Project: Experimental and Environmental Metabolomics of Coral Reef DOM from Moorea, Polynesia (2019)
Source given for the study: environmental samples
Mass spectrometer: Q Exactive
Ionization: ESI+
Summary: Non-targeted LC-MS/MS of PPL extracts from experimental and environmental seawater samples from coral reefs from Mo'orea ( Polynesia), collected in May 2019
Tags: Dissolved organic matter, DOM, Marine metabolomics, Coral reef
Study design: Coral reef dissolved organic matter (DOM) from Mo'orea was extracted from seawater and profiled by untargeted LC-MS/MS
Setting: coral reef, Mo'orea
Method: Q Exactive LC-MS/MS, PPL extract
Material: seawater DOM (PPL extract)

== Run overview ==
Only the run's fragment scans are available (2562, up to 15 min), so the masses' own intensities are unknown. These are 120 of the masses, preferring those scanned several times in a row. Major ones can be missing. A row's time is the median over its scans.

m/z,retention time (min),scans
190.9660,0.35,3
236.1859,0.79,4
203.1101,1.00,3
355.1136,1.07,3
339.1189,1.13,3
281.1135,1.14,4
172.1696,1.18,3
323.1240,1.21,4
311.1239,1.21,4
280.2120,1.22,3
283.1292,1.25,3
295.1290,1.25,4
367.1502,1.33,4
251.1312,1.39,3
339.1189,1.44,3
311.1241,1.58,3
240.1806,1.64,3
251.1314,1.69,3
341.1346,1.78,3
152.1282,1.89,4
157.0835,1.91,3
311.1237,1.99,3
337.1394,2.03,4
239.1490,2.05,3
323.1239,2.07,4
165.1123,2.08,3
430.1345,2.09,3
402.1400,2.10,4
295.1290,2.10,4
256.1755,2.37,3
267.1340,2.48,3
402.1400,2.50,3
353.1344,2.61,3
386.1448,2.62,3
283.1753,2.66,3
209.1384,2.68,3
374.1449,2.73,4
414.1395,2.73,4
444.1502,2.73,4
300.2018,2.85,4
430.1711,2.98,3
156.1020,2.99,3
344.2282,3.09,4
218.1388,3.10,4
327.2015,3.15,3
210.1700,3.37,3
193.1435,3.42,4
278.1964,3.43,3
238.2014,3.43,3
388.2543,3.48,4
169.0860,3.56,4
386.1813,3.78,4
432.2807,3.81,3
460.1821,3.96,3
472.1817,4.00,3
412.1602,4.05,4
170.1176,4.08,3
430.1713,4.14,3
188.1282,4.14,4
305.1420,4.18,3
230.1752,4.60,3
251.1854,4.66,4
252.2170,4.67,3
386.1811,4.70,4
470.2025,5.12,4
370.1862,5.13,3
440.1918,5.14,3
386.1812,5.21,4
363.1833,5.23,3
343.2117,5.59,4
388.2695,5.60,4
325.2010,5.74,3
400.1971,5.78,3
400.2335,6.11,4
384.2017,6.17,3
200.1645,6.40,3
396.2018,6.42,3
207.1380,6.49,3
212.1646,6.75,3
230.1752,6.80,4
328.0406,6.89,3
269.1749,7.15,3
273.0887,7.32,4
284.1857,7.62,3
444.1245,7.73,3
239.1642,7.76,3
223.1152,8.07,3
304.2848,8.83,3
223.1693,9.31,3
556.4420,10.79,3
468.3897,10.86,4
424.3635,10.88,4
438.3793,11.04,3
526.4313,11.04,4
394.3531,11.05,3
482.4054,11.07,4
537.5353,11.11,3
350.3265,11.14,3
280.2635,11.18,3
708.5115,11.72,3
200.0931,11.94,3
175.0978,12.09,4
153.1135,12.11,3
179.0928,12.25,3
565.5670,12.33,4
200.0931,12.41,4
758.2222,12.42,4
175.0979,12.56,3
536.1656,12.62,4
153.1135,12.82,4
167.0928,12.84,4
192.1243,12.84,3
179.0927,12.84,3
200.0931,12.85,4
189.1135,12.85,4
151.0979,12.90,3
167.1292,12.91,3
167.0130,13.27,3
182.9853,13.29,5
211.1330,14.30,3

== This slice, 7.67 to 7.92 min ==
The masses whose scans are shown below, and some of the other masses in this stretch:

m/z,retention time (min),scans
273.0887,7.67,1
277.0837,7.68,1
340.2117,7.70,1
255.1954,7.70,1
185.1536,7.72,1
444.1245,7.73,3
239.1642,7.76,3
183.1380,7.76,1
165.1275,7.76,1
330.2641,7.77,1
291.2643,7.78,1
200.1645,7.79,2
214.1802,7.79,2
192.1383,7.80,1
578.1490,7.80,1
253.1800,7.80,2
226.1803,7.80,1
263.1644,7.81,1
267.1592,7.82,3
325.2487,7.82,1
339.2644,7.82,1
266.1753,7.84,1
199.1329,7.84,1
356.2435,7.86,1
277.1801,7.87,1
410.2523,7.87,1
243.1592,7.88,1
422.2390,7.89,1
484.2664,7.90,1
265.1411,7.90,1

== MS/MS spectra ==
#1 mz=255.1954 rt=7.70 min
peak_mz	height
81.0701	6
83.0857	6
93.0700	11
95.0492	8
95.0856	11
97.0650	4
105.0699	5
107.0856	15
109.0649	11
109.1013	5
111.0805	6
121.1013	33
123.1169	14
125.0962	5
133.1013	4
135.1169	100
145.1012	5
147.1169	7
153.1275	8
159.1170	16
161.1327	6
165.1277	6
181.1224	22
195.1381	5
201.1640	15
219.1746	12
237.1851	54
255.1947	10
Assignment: Ion C15H27O3+, likely [M+H]+ of C15H26O3; structure open. Confidence 0.91.

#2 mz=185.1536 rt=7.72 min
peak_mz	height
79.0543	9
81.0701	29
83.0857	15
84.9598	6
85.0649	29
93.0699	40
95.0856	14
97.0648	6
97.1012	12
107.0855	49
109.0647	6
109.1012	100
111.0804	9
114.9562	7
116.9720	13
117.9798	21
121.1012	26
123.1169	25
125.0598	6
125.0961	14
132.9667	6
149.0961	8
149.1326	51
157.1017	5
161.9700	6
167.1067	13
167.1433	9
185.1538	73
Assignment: Ion C11H21O2+, likely [M+H]+ of C11H20O2; structure open. Confidence 0.88.

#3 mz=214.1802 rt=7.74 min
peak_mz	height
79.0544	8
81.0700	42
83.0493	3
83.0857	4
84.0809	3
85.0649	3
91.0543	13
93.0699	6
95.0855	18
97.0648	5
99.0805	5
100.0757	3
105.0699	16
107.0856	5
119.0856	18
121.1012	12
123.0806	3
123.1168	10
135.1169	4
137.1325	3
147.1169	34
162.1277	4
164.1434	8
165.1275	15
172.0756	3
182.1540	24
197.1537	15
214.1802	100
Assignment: Composition C12H24NO2+; not identified further. Confidence 1.00.

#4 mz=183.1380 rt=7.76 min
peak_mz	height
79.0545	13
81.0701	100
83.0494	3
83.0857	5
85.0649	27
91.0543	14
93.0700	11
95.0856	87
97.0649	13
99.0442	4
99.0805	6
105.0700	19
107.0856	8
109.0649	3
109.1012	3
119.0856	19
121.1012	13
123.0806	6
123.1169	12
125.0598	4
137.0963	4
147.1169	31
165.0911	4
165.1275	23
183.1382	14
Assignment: Composition C11H19O2+; not identified further. Confidence 1.00.

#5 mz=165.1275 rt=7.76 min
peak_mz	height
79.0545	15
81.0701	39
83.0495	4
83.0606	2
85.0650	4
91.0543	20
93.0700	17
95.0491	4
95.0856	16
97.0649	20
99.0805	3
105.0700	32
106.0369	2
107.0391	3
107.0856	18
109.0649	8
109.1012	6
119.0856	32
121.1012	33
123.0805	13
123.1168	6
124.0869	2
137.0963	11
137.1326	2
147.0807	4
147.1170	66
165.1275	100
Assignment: Composition C11H17O+; not identified further. Confidence 1.00.

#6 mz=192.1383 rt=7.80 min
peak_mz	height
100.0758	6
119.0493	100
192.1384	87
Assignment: Composition C12H18NO+; not identified further. Confidence 1.00.

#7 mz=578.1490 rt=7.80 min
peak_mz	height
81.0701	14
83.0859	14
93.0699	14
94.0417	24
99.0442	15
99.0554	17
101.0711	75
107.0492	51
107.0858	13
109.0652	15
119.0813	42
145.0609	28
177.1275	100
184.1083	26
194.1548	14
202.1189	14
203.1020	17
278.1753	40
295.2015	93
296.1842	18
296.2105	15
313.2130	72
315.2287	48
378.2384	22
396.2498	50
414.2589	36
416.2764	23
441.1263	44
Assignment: Low-mass fragments fit 145.0609 C5H9N2O3+, 119.0813 C4H11N2O2+, 107.0492 C7H7O+, 101.0711 C4H9N2O+, 99.0554 C4H7N2O+. No confident formula. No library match.

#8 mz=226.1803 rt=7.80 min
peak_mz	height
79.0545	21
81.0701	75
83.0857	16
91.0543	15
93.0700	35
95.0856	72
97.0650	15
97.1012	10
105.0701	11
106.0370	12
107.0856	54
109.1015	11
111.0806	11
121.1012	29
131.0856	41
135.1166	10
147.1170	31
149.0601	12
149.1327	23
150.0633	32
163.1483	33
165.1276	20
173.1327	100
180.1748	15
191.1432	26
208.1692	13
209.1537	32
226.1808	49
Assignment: Composition C13H24NO2+; not identified further. Confidence 1.00.

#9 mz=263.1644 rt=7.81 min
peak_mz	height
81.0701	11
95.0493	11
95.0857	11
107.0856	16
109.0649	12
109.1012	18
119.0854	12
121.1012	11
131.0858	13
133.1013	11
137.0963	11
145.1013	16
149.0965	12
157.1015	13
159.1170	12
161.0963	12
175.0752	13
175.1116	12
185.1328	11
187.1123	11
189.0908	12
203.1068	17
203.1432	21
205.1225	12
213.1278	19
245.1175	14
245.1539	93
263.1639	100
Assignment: Level 3: related to the [M+H]+ ion of parthenolide, C=C1C(=O)OC2C1CCC(C)=CCCC1(C)OC21, with +CH2 (+14.0157 Da). Likely C16H22O3, observed as [M+H]+. Probably one more CH2 (methylated form or homolog); the site is not known. The scaffold is a hypothesis.

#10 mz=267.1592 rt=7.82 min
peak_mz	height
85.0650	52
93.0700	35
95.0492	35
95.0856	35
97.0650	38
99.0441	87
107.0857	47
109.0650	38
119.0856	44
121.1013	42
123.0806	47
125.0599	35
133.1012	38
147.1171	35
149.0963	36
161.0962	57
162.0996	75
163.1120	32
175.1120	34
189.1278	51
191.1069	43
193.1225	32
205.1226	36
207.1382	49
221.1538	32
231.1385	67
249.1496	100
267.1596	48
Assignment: Composition C15H23O4+; not identified further. Confidence 1.00.

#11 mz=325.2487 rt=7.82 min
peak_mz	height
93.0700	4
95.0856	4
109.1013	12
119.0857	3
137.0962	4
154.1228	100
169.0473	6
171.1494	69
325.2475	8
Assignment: Ion C18H33N2O3+, likely [M+H]+ of C18H32N2O3; structure open. Confidence 0.92.

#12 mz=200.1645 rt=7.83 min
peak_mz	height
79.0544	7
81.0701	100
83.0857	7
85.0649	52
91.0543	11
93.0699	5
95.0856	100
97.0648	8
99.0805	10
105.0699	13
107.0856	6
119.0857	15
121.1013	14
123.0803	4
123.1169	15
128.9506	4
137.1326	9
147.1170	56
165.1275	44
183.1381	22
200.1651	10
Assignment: Composition C11H22NO2+; not identified further. Confidence 0.96.

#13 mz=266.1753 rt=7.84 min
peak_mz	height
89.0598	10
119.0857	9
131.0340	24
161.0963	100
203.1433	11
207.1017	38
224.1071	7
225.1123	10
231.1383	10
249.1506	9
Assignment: Composition C15H24NO3+; not identified further. Confidence 1.00.

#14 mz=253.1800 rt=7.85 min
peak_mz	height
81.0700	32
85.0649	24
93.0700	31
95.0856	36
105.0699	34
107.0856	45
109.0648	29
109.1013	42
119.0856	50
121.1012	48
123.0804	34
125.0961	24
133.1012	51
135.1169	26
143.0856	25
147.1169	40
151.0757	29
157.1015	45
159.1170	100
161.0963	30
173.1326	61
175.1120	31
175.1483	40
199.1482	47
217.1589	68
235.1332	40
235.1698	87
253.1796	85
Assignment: Ion C15H25O3+, likely [M+H]+ of C15H24O3; structure open. Confidence 0.82.

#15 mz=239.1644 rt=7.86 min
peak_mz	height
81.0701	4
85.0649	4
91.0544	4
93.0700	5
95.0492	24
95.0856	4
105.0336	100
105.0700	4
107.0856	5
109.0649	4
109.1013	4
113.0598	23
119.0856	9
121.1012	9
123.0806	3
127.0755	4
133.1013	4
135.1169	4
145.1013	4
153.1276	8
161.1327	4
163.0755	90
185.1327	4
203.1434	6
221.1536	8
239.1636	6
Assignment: Composition C14H23O3+; not identified further. Confidence 0.96.

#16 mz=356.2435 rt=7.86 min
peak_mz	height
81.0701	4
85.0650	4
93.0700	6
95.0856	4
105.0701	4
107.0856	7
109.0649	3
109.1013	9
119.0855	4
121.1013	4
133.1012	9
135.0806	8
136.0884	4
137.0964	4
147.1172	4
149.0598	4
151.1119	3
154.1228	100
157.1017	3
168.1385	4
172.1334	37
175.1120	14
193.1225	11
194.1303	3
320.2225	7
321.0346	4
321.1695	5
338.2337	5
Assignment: Ion C19H34NO5+, likely [M+H]+ of C19H33NO5; structure open. Confidence 0.95.

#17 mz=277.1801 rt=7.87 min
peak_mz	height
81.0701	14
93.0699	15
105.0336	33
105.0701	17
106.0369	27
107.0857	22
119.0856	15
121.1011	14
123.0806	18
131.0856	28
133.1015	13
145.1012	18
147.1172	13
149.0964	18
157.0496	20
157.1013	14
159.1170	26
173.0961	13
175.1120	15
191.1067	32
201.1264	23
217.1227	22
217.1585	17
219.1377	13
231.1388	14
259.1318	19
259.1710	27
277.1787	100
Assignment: Composition C17H25O3+; not identified further. Confidence 1.00.

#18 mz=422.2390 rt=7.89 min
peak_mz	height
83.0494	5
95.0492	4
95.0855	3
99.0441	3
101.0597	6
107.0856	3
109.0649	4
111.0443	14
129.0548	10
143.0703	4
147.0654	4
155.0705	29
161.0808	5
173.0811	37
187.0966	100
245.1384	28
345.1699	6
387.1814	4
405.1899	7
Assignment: Ion C19H36NO9+, likely [M+NH4]+ of C19H32O9; structure open. Confidence 0.95.

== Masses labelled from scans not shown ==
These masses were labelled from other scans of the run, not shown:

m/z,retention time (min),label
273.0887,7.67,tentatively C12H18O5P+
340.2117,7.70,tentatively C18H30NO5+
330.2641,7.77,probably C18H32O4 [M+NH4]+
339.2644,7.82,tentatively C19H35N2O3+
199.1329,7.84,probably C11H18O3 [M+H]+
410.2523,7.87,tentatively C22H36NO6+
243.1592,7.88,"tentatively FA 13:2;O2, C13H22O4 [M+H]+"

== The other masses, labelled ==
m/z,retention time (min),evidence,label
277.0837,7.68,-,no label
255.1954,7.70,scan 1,probably C15H26O3 [M+H]+
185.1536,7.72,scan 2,probably C11H20O2 [M+H]+
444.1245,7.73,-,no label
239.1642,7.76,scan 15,C14H23O3+
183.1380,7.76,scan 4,C11H19O2+
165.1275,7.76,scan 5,C11H17O+
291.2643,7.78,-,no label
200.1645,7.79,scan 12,C11H22NO2+
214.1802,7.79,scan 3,C12H24NO2+
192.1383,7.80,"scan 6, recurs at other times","C12H18NO+ (perhaps background, or a peak's tail)"
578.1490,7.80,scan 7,no label
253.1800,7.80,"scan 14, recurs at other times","probably C15H24O3 [M+H]+ (perhaps background, or a peak's tail)"
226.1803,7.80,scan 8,C13H24NO2+
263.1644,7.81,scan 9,probably C16H22O3 [M+H]+
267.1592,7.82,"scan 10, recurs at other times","C15H23O4+ (perhaps background, or a peak's tail)"
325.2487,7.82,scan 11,probably C18H32N2O3 [M+H]+
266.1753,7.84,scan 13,C15H24NO3+
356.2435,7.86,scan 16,probably C19H33NO5 [M+H]+
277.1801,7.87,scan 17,C17H25O3+
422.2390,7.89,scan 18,probably C19H32O9 [M+NH4]+
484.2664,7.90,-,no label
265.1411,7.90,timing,probably [M+Na]+ of the molecule that gives 243.1592 (tentatively FA 13:2;O2)

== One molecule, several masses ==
- At 7.88 min, 2 masses probably come from one molecule, tentatively FA 13:2;O2 (C13H22O4): 243.1592 [M+H]+ and 265.1411 [M+Na]+.